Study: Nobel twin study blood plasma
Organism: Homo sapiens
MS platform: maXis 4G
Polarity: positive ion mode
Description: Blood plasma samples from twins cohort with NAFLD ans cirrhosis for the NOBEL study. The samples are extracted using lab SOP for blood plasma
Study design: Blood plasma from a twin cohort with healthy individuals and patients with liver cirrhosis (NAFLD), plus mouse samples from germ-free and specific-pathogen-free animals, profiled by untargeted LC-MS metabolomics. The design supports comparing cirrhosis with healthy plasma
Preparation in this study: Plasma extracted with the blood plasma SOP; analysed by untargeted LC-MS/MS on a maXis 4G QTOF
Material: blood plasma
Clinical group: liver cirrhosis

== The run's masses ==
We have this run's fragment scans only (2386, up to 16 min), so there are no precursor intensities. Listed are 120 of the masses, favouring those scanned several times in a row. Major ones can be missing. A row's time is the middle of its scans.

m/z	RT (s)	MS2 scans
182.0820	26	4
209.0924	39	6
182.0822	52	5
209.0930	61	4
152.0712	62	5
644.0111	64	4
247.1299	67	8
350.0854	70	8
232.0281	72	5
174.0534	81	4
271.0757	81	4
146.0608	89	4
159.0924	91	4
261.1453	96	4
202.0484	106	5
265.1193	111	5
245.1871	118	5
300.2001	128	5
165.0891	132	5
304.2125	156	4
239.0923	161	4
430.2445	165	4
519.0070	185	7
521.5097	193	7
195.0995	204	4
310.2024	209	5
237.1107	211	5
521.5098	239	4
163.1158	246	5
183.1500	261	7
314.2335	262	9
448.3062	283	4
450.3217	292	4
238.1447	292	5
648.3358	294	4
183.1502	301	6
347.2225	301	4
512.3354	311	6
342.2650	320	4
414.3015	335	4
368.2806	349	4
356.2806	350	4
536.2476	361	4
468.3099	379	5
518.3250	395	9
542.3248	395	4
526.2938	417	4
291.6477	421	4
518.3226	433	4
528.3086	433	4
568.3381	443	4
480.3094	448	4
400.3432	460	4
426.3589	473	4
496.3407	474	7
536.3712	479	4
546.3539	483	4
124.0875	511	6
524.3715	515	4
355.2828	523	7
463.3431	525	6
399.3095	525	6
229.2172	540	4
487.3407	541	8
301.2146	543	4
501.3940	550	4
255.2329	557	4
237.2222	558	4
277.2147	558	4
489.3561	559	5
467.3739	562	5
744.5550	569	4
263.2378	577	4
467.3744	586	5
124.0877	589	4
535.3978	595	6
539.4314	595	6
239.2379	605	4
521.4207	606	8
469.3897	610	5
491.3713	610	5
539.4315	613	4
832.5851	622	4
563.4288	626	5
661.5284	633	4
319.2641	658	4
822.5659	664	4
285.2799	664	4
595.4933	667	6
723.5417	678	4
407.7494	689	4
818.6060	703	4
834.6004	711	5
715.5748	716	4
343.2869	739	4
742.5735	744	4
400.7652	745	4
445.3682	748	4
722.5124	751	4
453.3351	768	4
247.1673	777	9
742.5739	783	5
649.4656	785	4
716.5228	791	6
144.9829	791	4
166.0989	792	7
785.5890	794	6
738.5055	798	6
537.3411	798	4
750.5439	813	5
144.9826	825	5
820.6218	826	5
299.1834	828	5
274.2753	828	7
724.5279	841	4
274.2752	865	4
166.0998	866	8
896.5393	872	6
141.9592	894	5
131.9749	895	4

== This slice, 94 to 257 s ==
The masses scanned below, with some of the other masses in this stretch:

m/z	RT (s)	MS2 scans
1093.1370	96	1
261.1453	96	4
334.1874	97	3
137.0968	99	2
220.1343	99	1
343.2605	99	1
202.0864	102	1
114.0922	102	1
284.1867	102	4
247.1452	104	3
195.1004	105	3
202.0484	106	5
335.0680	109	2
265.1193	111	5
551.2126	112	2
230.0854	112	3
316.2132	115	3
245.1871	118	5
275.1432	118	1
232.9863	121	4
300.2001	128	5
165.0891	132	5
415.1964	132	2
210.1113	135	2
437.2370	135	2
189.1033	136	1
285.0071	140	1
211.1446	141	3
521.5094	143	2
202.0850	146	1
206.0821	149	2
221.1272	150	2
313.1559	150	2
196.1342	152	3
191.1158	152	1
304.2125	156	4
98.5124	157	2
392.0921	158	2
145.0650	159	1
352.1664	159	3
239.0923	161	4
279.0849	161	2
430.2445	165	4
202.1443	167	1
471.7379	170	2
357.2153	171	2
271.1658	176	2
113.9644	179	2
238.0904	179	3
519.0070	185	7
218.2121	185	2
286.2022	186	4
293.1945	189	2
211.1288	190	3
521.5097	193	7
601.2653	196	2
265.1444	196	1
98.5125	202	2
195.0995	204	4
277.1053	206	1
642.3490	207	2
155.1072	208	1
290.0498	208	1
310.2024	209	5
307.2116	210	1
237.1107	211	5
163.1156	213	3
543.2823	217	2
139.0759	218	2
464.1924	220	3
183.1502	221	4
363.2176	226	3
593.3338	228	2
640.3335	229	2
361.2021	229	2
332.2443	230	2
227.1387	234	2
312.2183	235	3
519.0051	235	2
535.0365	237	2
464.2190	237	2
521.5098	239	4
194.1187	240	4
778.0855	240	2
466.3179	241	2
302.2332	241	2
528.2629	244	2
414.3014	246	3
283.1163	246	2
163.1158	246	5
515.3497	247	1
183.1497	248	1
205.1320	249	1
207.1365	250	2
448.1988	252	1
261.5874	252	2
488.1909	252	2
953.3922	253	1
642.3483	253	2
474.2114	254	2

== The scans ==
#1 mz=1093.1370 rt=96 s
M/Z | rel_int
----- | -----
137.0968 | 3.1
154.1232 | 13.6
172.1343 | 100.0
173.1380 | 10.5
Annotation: Small ions: 172.1343 C9H18NO2+, 154.1232 C9H16NO+.

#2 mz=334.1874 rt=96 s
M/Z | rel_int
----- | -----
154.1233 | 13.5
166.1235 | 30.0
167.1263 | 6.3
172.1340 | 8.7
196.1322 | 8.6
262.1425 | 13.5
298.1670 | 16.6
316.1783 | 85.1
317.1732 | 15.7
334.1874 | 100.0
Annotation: Ion C15H28NO7+, likely [M+H]+ of C15H27NO7; structure open. Confidence 0.89.
Fragment ions:
154.1233 C9H16NO+
166.1235 C10H16NO+
172.1340 C9H18NO2+
298.1670 C15H24NO5+ loss of 2 H2O
316.1783 C15H26NO6+ loss of H2O
334.1874 C15H28NO7+ (precursor)

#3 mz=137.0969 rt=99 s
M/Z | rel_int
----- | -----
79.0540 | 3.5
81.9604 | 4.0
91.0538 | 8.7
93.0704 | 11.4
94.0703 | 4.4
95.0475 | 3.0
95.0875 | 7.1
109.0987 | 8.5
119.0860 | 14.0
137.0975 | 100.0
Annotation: Ion formula C9H13O+; adduct and structure open. This scan alone may not settle the call.

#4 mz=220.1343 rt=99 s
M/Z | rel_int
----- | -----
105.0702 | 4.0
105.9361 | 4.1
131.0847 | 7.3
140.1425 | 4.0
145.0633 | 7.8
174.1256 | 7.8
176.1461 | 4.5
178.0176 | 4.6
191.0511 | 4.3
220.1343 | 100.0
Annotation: Tentative composition C13H18NO2+.

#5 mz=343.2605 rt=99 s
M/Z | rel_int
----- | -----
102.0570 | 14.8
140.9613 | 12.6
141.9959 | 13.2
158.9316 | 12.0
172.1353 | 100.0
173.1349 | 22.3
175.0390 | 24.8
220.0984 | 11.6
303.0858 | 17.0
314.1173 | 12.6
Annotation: Tentative composition C18H35N2O4+. Some main peaks are unassigned, so the spectrum may be mixed.

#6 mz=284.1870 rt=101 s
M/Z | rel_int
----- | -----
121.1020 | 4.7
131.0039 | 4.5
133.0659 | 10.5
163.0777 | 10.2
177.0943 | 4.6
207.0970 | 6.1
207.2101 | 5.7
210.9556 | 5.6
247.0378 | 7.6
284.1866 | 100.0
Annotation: Tentative composition C15H26NO4+.

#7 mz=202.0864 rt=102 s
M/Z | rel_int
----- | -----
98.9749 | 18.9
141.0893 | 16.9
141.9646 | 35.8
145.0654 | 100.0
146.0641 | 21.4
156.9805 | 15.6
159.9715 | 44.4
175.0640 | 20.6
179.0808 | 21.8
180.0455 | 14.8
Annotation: Tentatively CNC(=O)Oc1cccc2ccccc12 or a related isomer (C12H11NO2, [M+H]+). Some main peaks are unassigned, so the spectrum may be mixed.

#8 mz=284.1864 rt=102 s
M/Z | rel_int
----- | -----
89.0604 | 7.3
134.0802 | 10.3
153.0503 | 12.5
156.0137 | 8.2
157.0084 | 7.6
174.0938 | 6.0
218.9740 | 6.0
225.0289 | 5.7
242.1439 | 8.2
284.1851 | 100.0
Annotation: Tentative composition C15H26NO4+.

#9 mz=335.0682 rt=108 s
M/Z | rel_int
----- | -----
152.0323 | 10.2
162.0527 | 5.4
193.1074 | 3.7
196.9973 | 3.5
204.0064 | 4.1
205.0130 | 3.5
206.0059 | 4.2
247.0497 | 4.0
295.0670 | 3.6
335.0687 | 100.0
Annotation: Tentative composition C13H16N2NaO5S+. This ion alone may not settle the call.

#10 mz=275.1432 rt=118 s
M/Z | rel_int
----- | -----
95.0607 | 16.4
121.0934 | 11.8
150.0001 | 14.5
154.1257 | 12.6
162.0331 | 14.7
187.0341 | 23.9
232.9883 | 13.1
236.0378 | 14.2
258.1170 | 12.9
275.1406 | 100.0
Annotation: Precursor loses NH3 to 258.1170. Small ions: 95.0607 C5H7N2+.

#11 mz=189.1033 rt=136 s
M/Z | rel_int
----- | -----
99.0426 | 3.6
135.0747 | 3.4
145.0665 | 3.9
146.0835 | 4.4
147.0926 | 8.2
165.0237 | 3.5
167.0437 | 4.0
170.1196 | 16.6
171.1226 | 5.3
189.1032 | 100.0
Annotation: Precursor loses C2H2O to 147.0926. Small ions: 147.0926 C9H11N2+.

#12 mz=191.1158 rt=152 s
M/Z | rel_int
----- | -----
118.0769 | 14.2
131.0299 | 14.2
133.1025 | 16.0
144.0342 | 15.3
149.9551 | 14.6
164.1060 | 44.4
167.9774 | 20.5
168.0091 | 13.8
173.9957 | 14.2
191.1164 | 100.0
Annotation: Precursor loses HCN to 164.1060.

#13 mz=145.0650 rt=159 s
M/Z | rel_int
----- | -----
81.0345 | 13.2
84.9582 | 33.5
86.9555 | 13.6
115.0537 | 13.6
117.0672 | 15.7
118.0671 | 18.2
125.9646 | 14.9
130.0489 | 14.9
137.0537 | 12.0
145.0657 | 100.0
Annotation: Ion C10H9O+, likely [M+H]+ of C10H8O; structure open.

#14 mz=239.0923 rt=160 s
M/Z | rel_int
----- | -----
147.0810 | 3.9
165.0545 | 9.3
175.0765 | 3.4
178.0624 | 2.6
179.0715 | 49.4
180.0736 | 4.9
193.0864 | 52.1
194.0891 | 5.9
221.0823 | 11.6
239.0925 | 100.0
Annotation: Ion formula C12H15O5+; adduct and structure open. Confidence 1.00.
Fragment ions:
147.0810 C10H11O+ loss of C2H4O4
165.0545 C9H9O3+ loss of C3H6O2
175.0765 C11H11O2+ loss of CH2O2 + H2O
179.0715 C10H11O3+ loss of C2H4O2
193.0864 C11H13O3+ loss of CH2O2
221.0823 C12H13O4+ loss of H2O
239.0925 C12H15O5+ (precursor)

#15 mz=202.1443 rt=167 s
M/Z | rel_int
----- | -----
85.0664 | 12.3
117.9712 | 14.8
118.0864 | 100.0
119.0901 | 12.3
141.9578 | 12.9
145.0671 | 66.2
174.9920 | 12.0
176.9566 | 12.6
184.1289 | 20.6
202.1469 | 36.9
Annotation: Ion C10H20NO3+, likely [M+H]+ of C10H19NO3; structure open. Some main peaks are unassigned, so the spectrum may be mixed.

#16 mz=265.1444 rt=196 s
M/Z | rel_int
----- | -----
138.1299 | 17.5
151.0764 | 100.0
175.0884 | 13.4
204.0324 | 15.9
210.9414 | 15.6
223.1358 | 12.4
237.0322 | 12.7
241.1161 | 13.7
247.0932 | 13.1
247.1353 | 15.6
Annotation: Tentatively Gamma-CEHC, Cc1c(O)cc2c(c1C)OC(C)(CCC(=O)O)CC2 or a related isomer (C15H20O4, [M+H]+). Some main peaks are unassigned, so the spectrum may be mixed.

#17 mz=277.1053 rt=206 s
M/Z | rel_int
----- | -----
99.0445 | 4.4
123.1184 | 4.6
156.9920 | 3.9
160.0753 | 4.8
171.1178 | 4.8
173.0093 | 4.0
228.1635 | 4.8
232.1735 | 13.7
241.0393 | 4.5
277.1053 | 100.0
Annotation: Small ions: 173.0093 C6H5O6+, 99.0445 C5H7O2+.

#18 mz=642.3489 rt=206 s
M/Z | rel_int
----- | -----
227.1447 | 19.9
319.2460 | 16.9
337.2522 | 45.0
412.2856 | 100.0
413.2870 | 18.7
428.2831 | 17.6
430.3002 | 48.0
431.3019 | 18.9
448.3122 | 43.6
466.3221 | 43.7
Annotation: Tentatively CC(CCC(=O)NCC(=O)O)C1CCC2C3C(O)CC4CC(OC5OC(C(=O)O)C(O)C(O)C5O)CCC4(C)C3CC(O)C12C or a related isomer (C32H51NO12, [M+H]+). Confidence 0.52.
Fragment ions:
227.1447 C16H19O+
337.2522 C24H33O+
412.2856 C26H38NO3+
428.2831 C26H38NO4+
Candidates for C32H51NO12 [M+H]+, with the chance of each:
CC(CCC(=O)NCC(=O)O)C1CCC2C3C(O)CC4CC(OC5OC(C(=O)O)C(O)C(O)C5O)CCC4(C)C3CC(O)C12C (0.17)
CC(CCC(=O)NCC(=O)O)C1CCC2C3CCC4CC(OC5OC(C(=O)O)C(O)C(O)C5O)CC(O)C4(C)C3CC(O)C12C (0.08)
not listed (0.75)

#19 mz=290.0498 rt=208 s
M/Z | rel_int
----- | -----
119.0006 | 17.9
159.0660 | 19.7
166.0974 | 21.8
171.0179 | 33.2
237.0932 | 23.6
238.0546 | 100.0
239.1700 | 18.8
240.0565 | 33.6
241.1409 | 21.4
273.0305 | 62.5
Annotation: No confident match or formula.

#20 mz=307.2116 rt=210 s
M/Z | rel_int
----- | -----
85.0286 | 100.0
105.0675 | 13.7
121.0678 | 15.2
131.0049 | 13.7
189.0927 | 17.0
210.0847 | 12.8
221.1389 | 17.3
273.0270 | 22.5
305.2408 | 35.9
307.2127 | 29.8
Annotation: Small ions: 85.0286 C4H5O2+.

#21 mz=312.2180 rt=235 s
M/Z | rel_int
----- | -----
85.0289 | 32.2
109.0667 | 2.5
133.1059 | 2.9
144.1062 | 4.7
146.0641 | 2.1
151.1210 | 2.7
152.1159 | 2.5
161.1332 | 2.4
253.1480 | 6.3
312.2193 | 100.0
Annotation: Ion formula C17H30NO4+; adduct and structure open. Confidence 0.93. Class: Fatty Acyls.
Fragment ions:
85.0289 C4H5O2+
161.1332 C12H17+
312.2193 C17H30NO4+ (precursor)

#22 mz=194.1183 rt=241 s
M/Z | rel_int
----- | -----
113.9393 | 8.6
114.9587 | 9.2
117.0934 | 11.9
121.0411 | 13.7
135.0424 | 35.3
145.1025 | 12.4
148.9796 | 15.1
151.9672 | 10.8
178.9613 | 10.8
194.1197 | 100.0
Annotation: Tentative composition C11H16NO2+. This scan alone may not settle the call.

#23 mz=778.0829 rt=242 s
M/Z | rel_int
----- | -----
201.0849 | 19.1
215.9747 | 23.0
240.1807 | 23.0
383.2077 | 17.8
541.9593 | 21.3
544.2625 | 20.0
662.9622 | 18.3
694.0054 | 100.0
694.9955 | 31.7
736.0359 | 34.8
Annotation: Precursor loses C3H6 to 736.0359.

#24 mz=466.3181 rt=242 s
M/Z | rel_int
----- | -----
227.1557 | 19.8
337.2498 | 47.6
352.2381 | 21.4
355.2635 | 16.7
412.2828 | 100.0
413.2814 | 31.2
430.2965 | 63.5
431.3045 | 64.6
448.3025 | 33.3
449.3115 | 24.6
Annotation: Ion formula C26H44NO6+; adduct and structure open.

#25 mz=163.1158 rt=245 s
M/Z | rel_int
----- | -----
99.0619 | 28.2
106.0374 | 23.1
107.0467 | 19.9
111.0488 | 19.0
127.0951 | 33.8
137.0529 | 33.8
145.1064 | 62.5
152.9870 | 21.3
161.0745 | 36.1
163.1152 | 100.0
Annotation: Tentative composition C8H19OS+. This scan alone may not settle the call. Some main peaks are unassigned, so the spectrum may be mixed.

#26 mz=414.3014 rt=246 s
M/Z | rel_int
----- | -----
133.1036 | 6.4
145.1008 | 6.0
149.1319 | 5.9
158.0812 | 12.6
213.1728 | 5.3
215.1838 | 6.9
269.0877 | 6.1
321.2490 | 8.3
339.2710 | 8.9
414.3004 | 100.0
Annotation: Tentative composition C26H40NO3+.

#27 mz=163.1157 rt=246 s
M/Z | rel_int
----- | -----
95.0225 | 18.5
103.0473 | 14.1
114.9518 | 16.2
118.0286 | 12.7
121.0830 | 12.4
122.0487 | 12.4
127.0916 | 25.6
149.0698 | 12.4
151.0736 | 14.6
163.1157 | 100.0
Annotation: Tentative composition C8H19OS+. This scan alone may not settle the call.

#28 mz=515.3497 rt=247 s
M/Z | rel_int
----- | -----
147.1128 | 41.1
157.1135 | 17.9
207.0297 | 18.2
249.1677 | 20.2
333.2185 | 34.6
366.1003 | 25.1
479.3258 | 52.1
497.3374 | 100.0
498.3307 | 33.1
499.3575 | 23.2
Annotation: Tentative composition C30H47N2O5+.

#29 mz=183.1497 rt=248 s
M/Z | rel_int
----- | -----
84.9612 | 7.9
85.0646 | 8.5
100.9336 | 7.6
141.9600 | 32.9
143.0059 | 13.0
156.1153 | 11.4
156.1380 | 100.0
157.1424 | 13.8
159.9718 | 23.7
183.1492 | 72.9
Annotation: Ion C10H19N2O+, likely [M+H]+ of C10H18N2O; structure open. This scan alone may not settle the call. Confidence 0.86.
Fragment ions:
85.0646 C5H9O+ loss of C5H10N2
156.1380 C9H18NO+ loss of HCN
183.1492 C10H19N2O+ (precursor)

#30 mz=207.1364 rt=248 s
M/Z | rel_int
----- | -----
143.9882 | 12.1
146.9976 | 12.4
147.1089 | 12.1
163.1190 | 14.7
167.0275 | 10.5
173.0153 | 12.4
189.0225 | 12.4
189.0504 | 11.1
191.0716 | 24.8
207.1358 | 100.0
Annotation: Tentative composition C11H20NaO2+. This ion alone may not settle the call.

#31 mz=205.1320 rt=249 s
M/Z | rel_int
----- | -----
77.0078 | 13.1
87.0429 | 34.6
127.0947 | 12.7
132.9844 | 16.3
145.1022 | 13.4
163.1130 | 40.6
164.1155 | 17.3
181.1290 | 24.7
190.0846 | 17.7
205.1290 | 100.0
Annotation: No confident match or formula.

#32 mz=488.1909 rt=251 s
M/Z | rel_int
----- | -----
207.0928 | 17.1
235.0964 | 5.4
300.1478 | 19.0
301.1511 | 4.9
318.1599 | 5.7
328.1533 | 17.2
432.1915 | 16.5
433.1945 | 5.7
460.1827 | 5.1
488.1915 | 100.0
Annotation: Ion C24H27N5NaO5+, likely [M+Na]+ of C24H27N5O5; structure open. This ion alone may not settle the call. Confidence 0.80.
Fragment ions:
207.0928 C14H11N2+
432.1915 C23H27N3NaO4+ loss of CN2O
488.1915 C24H27N5NaO5+ (precursor)

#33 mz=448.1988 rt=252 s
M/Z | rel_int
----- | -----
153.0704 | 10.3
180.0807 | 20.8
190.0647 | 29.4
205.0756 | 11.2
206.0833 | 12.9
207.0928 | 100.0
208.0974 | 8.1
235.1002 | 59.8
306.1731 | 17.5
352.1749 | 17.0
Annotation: Appears at about the same time as scan 32, and the two masses fit one molecule, C24H27N5O5, as [M+Na]+ there and [M+H-H2O]+ here. The ion is then C24H26N5O4+.
Fragment ions:
153.0704 C12H9+
180.0807 C13H10N+
205.0756 C14H9N2+
207.0928 C14H11N2+
235.1002 C16H13NO+•
306.1731 C18H20N5+

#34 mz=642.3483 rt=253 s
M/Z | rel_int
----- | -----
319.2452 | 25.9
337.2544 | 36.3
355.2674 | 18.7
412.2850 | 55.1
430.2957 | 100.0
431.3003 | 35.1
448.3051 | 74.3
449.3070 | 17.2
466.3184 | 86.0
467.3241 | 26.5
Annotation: Tentatively CC(CCC(=O)NCC(=O)O)C1CCC2C3C(O)CC4CC(OC5OC(C(=O)O)C(O)C(O)C5O)CCC4(C)C3CC(O)C12C or a related isomer (C32H51NO12, [M+H]+). Confidence 0.52.
Fragment ions:
337.2544 C24H33O+
412.2850 C26H38NO3+
430.2957 C26H40NO4+
466.3184 C26H44NO6+
Candidates for C32H51NO12 [M+H]+, with the chance of each:
CC(CCC(=O)NCC(=O)O)C1CCC2C3C(O)CC4CC(OC5OC(C(=O)O)C(O)C(O)C5O)CCC4(C)C3CC(O)C12C (0.27)
CC(CCC(=O)NCC(=O)O)C1CCC2C3CCC4CC(OC5OC(C(=O)O)C(O)C(O)C5O)CC(O)C4(C)C3CC(O)C12C (0.08)
not listed (0.65)

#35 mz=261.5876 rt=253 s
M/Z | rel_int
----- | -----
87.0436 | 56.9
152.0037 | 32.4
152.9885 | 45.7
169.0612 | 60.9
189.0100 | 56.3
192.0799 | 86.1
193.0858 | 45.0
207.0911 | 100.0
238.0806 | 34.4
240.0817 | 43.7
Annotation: No annotation.

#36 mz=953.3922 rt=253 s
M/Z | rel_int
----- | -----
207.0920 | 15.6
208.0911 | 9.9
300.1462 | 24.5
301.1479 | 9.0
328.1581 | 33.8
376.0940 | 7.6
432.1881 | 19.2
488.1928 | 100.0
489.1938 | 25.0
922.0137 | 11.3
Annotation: Appears at about the same time as scan 32, and together they fit one molecule, C24H27N5O5, as [M+Na]+ there and [2M+Na]+ here. That would make the ion C48H54N10NaO10+.

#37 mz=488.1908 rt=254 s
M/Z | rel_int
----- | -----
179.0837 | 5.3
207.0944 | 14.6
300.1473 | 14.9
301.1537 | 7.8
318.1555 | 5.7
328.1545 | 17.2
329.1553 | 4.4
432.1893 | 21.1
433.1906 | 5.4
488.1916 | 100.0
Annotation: Tentative composition C24H27N5NaO5+. This ion alone may not settle the call. Confidence 0.64.
Fragment ions:
301.1537 C15H22N2NaO3+
432.1893 C23H27N3NaO4+ loss of CN2O
488.1916 C24H27N5NaO5+ (precursor)

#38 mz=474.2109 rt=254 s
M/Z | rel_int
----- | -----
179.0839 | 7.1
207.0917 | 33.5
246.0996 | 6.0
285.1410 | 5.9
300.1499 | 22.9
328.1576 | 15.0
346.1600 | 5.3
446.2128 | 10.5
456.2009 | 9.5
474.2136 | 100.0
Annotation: Tentatively Valeryl-4-hydroxyvalsartan, CC(O)CCC(=O)N(Cc1ccc(-c2ccccc2-c2nn[nH]n2)cc1)C(C(=O)O)C(C)C (C24H29N5O4, [M+Na]+). Confidence 0.69.
Fragment ions:
207.0917 C14H11N2+
285.1410 C20H17N2+
328.1576 C20H18N5+
456.2009 C24H27N5NaO3+ loss of H2O
474.2136 C24H29N5NaO4+ (precursor)
Candidates for C24H29N5O4 [M+Na]+, with the chance of each:
Valeryl-4-hydroxyvalsartan, CC(O)CCC(=O)N(Cc1ccc(-c2ccccc2-c2nn[nH]n2)cc1)C(C(=O)O)C(C)C (0.69)
not listed (0.31)

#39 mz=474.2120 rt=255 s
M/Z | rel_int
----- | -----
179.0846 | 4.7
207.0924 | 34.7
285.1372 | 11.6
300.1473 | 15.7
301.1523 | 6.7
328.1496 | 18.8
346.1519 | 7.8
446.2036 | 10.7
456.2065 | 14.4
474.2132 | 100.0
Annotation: Tentatively Valeryl-4-hydroxyvalsartan, CC(O)CCC(=O)N(Cc1ccc(-c2ccccc2-c2nn[nH]n2)cc1)C(C(=O)O)C(C)C (C24H29N5O4, [M+Na]+). Confidence 0.69.
Fragment ions:
207.0924 C14H11N2+
474.2132 C24H29N5NaO4+ (precursor)
Candidates for C24H29N5O4 [M+Na]+, with the chance of each:
Valeryl-4-hydroxyvalsartan, CC(O)CCC(=O)N(Cc1ccc(-c2ccccc2-c2nn[nH]n2)cc1)C(C(=O)O)C(C)C (0.69)
not listed (0.31)

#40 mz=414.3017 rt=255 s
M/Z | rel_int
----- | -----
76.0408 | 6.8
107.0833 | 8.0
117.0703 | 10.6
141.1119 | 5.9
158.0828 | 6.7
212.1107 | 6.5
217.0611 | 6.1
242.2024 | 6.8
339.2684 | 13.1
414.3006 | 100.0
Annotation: Tentative composition C26H40NO3+.

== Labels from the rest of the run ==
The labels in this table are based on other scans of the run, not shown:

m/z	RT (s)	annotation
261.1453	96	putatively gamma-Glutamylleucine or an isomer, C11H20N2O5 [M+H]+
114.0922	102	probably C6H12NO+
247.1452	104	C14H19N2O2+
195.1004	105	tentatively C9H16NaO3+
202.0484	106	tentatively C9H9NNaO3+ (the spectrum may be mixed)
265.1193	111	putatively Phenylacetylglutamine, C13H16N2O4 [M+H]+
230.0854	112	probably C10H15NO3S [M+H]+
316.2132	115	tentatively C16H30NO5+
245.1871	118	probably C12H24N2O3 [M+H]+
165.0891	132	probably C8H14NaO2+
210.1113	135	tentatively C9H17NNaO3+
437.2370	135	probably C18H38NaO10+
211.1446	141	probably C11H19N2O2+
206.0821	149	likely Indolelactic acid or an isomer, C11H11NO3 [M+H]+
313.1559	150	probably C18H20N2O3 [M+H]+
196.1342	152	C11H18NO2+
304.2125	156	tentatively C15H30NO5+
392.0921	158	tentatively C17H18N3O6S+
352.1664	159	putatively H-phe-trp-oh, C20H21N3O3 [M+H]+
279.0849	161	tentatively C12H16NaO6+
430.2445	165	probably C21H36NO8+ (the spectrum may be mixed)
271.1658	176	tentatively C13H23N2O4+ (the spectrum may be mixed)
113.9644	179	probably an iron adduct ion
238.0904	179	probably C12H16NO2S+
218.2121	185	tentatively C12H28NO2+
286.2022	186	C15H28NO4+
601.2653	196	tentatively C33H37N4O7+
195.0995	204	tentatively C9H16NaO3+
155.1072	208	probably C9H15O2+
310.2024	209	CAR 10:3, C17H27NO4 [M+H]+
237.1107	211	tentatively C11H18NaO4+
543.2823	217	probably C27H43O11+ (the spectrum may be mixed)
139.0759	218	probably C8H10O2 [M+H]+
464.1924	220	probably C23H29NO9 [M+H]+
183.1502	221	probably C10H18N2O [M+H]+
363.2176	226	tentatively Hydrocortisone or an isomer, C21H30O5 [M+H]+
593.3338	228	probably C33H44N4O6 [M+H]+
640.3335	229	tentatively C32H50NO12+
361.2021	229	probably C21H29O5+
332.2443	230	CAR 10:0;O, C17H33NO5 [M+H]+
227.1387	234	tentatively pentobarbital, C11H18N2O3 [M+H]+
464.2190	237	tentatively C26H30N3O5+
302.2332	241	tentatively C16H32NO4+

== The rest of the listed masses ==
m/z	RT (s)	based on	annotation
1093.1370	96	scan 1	unknown
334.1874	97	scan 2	probably C15H27NO7 [M+H]+
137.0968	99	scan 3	probably C9H13O+
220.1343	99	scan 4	tentatively C13H18NO2+
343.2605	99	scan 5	tentatively C18H35N2O4+ (the spectrum may be mixed)
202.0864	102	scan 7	tentatively CNC(=O)Oc1cccc2ccccc12 or an isomer, C12H11NO2 [M+H]+ (the spectrum may be mixed)
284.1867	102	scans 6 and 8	tentatively C15H26NO4+
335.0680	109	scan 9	tentatively C13H16N2NaO5S+
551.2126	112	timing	probably [2M+Na]+ of the molecule that gives 265.1193 (putatively Phenylacetylglutamine)
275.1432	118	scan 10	unknown
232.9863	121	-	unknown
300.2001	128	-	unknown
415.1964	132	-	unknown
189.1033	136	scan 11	unknown
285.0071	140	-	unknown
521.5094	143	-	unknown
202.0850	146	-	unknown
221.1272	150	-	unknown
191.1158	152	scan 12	unknown
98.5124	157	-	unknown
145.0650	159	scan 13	probably C10H8O [M+H]+
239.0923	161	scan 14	C12H15O5+
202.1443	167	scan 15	probably C10H19NO3 [M+H]+ (the spectrum may be mixed)
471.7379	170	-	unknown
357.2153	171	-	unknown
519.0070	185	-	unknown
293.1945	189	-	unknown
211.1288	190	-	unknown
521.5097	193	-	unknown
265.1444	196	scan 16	tentatively Gamma-CEHC or an isomer, C15H20O4 [M+H]+ (the spectrum may be mixed)
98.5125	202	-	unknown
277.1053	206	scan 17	unknown
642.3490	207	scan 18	tentatively CC(CCC(=O)NCC(=O)O)C1CCC2C3C(O)CC4CC(OC5OC(C(=O)O)C(O)C(O)C5O)CCC4(C)C3CC(O)C12C or an isomer, C32H51NO12 [M+H]+
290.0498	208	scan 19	unknown
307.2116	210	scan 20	unknown
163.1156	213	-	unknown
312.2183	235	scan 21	C17H30NO4+
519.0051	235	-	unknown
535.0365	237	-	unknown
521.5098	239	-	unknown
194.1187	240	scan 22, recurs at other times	tentatively C11H16NO2+ (perhaps background, or a peak's tail)
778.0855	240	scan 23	unknown
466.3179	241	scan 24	probably C26H44NO6+
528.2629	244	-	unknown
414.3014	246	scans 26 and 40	tentatively C26H40NO3+
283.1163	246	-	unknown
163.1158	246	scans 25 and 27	tentatively C8H19OS+ (the spectrum may be mixed)
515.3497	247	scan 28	tentatively C30H47N2O5+
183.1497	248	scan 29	probably C10H18N2O [M+H]+
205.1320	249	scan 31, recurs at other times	unknown (perhaps background, or a peak's tail)
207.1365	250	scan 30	tentatively C11H20NaO2+
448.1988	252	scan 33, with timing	probably [M+H-H2O]+ of the molecule that gives 488.1909 (C24H27N5O5)
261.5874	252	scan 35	unknown
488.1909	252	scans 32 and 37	probably C24H27N5O5 [M+Na]+
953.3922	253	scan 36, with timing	probably [2M+Na]+ of the molecule that gives 488.1909 (C24H27N5O5)
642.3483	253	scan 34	tentatively CC(CCC(=O)NCC(=O)O)C1CCC2C3C(O)CC4CC(OC5OC(C(=O)O)C(O)C(O)C5O)CCC4(C)C3CC(O)C12C or an isomer, C32H51NO12 [M+H]+
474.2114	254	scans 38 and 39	tentatively Valeryl-4-hydroxyvalsartan, C24H29N5O4 [M+Na]+

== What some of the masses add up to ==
- At 111 s, 2 masses probably come from one molecule, putatively Phenylacetylglutamine (C13H16N2O4): 265.1193 [M+H]+ and 551.2126 [2M+Na]+.
- At 252 s, 3 masses probably come from one molecule, C24H27N5O5: 488.1909 [M+Na]+, 448.1988 [M+H-H2O]+ and 953.3922 [2M+Na]+.